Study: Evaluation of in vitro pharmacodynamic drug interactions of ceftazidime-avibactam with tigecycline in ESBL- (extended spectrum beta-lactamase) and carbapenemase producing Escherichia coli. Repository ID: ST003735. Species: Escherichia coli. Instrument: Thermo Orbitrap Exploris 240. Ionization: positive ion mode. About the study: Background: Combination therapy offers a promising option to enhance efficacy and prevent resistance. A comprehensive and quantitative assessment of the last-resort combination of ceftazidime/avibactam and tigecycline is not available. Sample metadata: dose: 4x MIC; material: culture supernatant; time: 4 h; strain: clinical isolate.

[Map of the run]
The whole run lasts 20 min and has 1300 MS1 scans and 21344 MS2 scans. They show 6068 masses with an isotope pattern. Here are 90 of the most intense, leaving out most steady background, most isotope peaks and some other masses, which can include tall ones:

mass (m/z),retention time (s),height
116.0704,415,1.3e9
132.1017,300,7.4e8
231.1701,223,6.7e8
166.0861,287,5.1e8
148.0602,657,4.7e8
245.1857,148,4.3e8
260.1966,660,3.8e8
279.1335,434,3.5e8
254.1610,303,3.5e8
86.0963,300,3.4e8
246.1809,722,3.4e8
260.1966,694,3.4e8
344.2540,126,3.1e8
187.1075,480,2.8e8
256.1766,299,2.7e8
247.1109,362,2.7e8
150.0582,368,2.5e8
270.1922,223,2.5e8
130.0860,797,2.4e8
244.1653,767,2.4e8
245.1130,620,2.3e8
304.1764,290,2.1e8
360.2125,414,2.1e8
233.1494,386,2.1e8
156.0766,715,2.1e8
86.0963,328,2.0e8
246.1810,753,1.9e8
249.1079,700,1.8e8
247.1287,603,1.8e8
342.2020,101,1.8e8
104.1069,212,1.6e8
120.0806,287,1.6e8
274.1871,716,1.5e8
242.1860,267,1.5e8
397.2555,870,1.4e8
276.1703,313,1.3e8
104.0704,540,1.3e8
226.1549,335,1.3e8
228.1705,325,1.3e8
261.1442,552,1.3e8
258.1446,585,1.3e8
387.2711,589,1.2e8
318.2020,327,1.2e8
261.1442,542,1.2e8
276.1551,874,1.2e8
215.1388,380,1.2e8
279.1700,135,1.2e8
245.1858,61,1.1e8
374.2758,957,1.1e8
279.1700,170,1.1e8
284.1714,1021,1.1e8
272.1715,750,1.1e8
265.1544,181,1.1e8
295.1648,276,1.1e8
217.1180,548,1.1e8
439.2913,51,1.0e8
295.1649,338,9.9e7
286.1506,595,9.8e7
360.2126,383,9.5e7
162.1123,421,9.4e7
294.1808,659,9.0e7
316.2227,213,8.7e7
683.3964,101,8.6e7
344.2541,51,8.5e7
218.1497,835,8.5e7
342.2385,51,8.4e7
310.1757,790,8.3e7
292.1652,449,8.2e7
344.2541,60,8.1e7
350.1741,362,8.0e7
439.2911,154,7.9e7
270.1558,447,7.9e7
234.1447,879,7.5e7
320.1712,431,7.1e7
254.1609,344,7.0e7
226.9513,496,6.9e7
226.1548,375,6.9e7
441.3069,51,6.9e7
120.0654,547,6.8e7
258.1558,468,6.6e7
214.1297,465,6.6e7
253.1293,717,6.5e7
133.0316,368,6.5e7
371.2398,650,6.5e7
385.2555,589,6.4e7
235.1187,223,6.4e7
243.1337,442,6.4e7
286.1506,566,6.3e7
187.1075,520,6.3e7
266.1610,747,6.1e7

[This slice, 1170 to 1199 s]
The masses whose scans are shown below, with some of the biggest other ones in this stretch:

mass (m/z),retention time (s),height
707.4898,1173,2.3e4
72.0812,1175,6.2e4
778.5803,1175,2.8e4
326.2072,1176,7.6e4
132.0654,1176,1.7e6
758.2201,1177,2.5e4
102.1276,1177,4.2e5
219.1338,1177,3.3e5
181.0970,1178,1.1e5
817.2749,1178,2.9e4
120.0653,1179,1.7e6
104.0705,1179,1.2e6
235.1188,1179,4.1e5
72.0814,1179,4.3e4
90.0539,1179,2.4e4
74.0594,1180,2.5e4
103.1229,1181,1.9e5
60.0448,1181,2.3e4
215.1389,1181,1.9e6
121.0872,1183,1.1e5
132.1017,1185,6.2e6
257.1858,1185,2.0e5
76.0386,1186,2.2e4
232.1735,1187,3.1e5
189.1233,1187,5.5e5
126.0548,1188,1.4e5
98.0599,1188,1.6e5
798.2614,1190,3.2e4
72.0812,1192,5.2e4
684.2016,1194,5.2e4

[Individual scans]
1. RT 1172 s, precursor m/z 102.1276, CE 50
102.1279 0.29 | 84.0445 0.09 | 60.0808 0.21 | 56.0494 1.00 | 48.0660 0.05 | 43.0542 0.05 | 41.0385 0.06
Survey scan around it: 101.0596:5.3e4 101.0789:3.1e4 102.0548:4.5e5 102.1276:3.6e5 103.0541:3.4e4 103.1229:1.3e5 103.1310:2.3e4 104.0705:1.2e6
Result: Likely formula C6H15N ([M+H]+, ion C6H16N+). The spectrum may be mixed.

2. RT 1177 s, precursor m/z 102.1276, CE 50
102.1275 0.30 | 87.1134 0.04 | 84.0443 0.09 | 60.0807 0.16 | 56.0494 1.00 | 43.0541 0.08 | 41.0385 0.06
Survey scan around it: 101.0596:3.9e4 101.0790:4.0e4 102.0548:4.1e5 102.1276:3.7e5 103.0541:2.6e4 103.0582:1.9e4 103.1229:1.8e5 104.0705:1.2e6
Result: Likely formula C6H15N ([M+H]+, ion C6H16N+). The spectrum may be mixed.

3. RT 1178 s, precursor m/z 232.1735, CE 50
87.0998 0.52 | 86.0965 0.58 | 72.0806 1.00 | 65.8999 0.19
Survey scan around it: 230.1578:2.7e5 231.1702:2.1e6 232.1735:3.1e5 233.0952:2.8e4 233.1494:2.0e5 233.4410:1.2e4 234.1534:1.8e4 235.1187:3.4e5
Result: Tentatively ValylIsoleucine, CCC(C)C(NC(=O)C(N)C(C)C)C(=O)O or a related isomer (C11H22N2O3, [M+H]+). The selected precursor is its M+1 isotope peak.

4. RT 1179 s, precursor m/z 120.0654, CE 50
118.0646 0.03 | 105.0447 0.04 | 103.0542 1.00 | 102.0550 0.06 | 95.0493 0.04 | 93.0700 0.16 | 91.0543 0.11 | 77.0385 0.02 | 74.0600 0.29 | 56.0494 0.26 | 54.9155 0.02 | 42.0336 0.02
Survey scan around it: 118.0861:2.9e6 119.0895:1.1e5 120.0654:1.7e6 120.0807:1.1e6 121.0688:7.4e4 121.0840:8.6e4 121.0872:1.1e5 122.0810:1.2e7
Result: Composition C4H10NO3+; not identified further.

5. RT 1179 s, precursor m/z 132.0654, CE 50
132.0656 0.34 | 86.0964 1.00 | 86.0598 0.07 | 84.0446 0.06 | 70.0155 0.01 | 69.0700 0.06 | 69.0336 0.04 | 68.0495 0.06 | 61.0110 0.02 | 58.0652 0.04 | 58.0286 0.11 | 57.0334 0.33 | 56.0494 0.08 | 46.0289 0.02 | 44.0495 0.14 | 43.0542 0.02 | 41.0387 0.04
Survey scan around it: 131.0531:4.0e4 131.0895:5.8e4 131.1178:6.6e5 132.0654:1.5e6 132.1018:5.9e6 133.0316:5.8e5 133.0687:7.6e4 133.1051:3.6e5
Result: Composition C5H10NO3+; not identified further. Much of the strong signal is not assigned to this ion. The spectrum may be mixed.

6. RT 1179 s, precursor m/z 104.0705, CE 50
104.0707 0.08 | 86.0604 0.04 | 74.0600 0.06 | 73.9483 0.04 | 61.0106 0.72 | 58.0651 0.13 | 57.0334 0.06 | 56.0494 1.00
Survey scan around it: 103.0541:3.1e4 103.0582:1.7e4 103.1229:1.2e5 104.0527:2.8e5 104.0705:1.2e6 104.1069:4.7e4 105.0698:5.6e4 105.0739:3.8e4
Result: Likely formula C4H9NO2 ([M+H]+, ion C4H10NO2+).
Fragment ions: m/z 56.0494 C3H6N+ (loss of CH4O2); m/z 57.0334 C3H5O+ (loss of CH5NO); m/z 58.0651 C3H8N+ (loss of CH2O2); m/z 74.0600 C3H8NO+ (loss of CH2O); m/z 104.0707 C4H10NO2+ precursor
Ranked candidates for C4H9NO2 [M+H]+: 0.11 (3-aminooxetan-3-yl)methanol, NC1(CO)COC1; 0.89 other

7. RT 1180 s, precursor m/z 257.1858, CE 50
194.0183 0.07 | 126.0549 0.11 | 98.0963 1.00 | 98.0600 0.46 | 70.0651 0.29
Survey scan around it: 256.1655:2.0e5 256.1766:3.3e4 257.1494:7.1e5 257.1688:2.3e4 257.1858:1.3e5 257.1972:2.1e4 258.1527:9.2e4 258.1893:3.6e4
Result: Ion formula probably C13H25N2O3+. The spectrum may be mixed.
Fragment ions: m/z 70.0651 C4H8N+; m/z 98.0600 C5H8NO+; m/z 98.0963 C6H12N+; m/z 126.0549 C6H8NO2+

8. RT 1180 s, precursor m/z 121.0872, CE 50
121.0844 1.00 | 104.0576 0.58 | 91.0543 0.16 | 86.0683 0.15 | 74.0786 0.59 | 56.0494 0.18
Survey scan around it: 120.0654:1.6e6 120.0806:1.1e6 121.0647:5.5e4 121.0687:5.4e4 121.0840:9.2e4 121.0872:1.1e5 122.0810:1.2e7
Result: By mass alone: 91.0543 C7H7+, 56.0494 C3H6N+. Often a marker: 91.0543 (benzyl or tropylium); isomers are possible. The spectrum may be mixed.

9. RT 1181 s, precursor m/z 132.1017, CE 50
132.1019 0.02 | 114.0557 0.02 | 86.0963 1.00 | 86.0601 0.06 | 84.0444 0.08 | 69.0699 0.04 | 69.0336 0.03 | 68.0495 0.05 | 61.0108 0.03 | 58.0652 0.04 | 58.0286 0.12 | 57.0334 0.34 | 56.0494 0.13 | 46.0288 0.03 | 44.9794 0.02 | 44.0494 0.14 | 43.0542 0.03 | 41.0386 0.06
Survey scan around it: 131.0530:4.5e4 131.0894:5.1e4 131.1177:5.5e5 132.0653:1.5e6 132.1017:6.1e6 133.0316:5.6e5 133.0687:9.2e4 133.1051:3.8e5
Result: Likely Leucine, CC(C)CC(N)C(=O)O or a close isomer (C6H13NO2, [M+H]+).
Fragment ions: m/z 41.0386 C3H5+ (loss of C3H9NO2); m/z 44.0494 C2H6N+ (loss of C4H8O2); m/z 56.0494 C3H6N+ (loss of C3H8O2); m/z 57.0334 C3H5O+ (loss of C3H9NO); m/z 58.0286 C2H4NO+ (loss of C4H10O); m/z 58.0652 C3H8N+ (loss of C3H6O2); m/z 68.0495 C4H6N+; m/z 69.0699 C5H9+ (loss of CH5NO2); m/z 84.0444 C4H6NO+; m/z 86.0601 C4H8NO+ (loss of C2H6O); m/z 86.0963 C5H12N+ (loss of CH2O2); m/z 132.1019 C6H14NO2+ precursor

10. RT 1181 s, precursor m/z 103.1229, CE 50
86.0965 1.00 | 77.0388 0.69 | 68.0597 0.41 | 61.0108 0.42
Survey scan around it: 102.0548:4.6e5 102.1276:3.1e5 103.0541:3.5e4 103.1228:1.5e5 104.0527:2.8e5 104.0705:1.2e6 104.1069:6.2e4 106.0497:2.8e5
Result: Likely formula C5H14N2 ([M+H]+, ion C5H15N2+).

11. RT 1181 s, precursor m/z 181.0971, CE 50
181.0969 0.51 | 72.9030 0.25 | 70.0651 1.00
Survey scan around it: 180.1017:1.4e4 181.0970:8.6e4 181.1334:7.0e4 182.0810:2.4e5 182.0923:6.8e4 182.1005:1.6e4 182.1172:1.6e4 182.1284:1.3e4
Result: Composition C9H13N2O2+; not identified further. A better scan would help confirm this.
Fragment ions: m/z 70.0651 C4H8N+; m/z 181.0969 C9H13N2O2+ precursor

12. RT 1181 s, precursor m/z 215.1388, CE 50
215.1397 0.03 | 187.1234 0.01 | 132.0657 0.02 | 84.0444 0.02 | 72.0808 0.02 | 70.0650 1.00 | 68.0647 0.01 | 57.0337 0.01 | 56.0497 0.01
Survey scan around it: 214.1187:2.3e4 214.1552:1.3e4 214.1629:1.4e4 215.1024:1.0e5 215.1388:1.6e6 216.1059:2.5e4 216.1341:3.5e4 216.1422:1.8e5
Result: Likely H-Pro-Val-OH, CC(C)C(NC(=O)C1CCCN1)C(=O)O or a close isomer (C10H18N2O3, [M+H]+). Likely class: Carboxylic acids and derivatives.
Fragment ions: m/z 70.0650 C4H8N+; m/z 215.1397 C10H19N2O3+ precursor

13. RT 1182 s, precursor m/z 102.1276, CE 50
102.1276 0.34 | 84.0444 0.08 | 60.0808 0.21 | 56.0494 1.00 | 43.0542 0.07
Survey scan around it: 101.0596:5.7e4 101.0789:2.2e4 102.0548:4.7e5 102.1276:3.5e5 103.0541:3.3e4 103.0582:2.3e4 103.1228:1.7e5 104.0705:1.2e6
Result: Likely formula C6H15N ([M+H]+, ion C6H16N+). The spectrum may be mixed.

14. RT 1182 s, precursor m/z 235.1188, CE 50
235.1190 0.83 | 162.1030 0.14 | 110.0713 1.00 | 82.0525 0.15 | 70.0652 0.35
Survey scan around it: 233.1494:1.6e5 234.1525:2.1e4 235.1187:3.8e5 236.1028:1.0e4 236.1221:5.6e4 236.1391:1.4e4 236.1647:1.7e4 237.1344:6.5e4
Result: [M+H]+ of C11H14N4O2, probably Cyclo(his-pro), O=C1C(Cc2cnc[nH]2)N=C(O)C2CCCN12.
Fragment ions: m/z 70.0652 C4H8N+ pyrrolinium (proline/pyrrolidine immonium); m/z 110.0713 C5H8N3+ histidine immonium; m/z 162.1030 C9H12N3+ (loss of C2H3NO2); m/z 235.1190 C11H15N4O2+ precursor
Ranked candidates for C11H14N4O2 [M+H]+: 0.86 Cyclo(his-pro), O=C1C(Cc2cnc[nH]2)N=C(O)C2CCCN12; 0.14 other

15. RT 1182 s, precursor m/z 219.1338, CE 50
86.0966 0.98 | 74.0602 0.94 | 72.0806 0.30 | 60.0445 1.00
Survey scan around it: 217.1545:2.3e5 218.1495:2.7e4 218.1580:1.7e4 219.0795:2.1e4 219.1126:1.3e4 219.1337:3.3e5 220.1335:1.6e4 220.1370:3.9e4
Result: Tentatively Serylleucine, CC(C)CC(NC(=O)C(N)CO)C(=O)O or a related isomer (C9H18N2O4, [M+H]+).
Fragment ions: m/z 60.0445 C2H6NO+; m/z 72.0806 C4H10N+; m/z 74.0602 C3H8NO+; m/z 86.0966 C5H12N+
Ranked candidates for C9H18N2O4 [M+H]+: 0.46 Serylleucine, CC(C)CC(NC(=O)C(N)CO)C(=O)O; 0.03 Leu-Ser, CC(C)CC(N)C(=O)NC(CO)C(=O)O; 0.51 other

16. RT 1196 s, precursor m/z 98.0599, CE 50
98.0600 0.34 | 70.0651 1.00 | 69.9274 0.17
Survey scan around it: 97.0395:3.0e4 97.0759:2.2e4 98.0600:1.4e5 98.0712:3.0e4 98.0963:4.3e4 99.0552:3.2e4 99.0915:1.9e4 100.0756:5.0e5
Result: Tentatively Proline, O=C(O)C1CCCN1 (C5H9NO2, [M+H-H2O]+). A better scan would help confirm this.
Fragment ions: m/z 70.0651 C4H8N+ (loss of CO); m/z 98.0600 C5H8NO+ precursor
Ranked candidates for C5H9NO2 [M+H-H2O]+: 0.53 Proline, O=C(O)C1CCCN1; 0.47 other

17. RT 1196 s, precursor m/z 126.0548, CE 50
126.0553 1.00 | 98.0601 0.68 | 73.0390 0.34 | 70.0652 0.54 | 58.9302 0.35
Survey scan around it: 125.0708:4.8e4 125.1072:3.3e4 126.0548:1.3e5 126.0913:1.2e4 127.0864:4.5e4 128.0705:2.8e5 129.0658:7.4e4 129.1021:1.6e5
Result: Likely formula C6H7NO2 ([M+H]+, ion C6H8NO2+).
Fragment ions: m/z 70.0652 C4H8N+ (loss of C2O2); m/z 98.0601 C5H8NO+ (loss of CO); m/z 126.0553 C6H8NO2+ precursor
Ranked candidates: 0.06 4-hydroxy-1-methylpyrrole-2-carbaldehyde, Cn1cc(O)cc1C=O as [M+H]+; 0.03 O=C1CCCC(C(=O)O)N1 as [M+H-H2O]+; 0.03 2,3-dihydropyridin-6-yl formate, O=COC1=NCCC=C1 as [M+H]+; 0.88 other

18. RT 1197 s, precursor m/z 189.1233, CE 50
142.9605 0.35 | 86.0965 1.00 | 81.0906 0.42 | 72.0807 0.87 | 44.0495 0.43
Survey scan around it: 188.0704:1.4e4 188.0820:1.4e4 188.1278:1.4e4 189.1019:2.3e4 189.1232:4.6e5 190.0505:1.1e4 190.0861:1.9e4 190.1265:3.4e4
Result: Likely formula C8H16N2O3 ([M+H]+, ion C8H17N2O3+).
Fragment ions: m/z 44.0495 C2H6N+; m/z 72.0807 C4H10N+; m/z 86.0965 C5H12N+

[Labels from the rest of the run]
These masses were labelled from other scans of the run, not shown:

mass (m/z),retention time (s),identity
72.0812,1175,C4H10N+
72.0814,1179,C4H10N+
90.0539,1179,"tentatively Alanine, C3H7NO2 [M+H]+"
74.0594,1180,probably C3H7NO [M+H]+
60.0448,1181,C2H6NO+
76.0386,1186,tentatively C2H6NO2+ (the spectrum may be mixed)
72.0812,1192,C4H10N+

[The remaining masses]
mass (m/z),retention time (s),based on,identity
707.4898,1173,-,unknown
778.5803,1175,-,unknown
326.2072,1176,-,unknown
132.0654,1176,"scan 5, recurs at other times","probably C5H10NO3+ (the spectrum may be mixed) (perhaps background, or a peak's tail)"
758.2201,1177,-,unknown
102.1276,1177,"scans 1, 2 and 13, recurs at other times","probably C6H15N [M+H]+ (the spectrum may be mixed) (perhaps background, or a peak's tail)"
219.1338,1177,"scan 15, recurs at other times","tentatively Serylleucine or an isomer, C9H18N2O4 [M+H]+ (perhaps background, or a peak's tail)"
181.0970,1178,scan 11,probably C9H13N2O2+
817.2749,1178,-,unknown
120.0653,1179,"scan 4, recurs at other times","probably C4H10NO3+ (perhaps background, or a peak's tail)"
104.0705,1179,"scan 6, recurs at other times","probably C4H9NO2 [M+H]+ (perhaps background, or a peak's tail)"
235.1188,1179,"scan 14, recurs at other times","likely Cyclo(his-pro), C11H14N4O2 [M+H]+ (perhaps background, or a peak's tail)"
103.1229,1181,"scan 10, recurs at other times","probably C5H14N2 [M+H]+ (perhaps background, or a peak's tail)"
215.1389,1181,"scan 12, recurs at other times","likely H-Pro-Val-OH or an isomer, C10H18N2O3 [M+H]+ (perhaps background, or a peak's tail)"
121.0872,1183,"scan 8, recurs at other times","unknown (perhaps background, or a peak's tail)"
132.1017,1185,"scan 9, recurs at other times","likely Leucine or an isomer, C6H13NO2 [M+H]+ (perhaps background, or a peak's tail)"
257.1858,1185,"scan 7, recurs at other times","tentatively C13H25N2O3+ (the spectrum may be mixed) (perhaps background, or a peak's tail)"
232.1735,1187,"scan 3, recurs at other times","perhaps an isotope peak of C11H23N2O3+ (perhaps background, or a peak's tail)"
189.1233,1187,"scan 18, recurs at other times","probably C8H16N2O3 [M+H]+ (perhaps background, or a peak's tail)"
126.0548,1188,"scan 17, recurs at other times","probably C6H7NO2 [M+H]+ (perhaps background, or a peak's tail)"
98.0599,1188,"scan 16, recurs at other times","tentatively Proline, C5H9NO2 [M+H-H2O]+ (perhaps background, or a peak's tail)"
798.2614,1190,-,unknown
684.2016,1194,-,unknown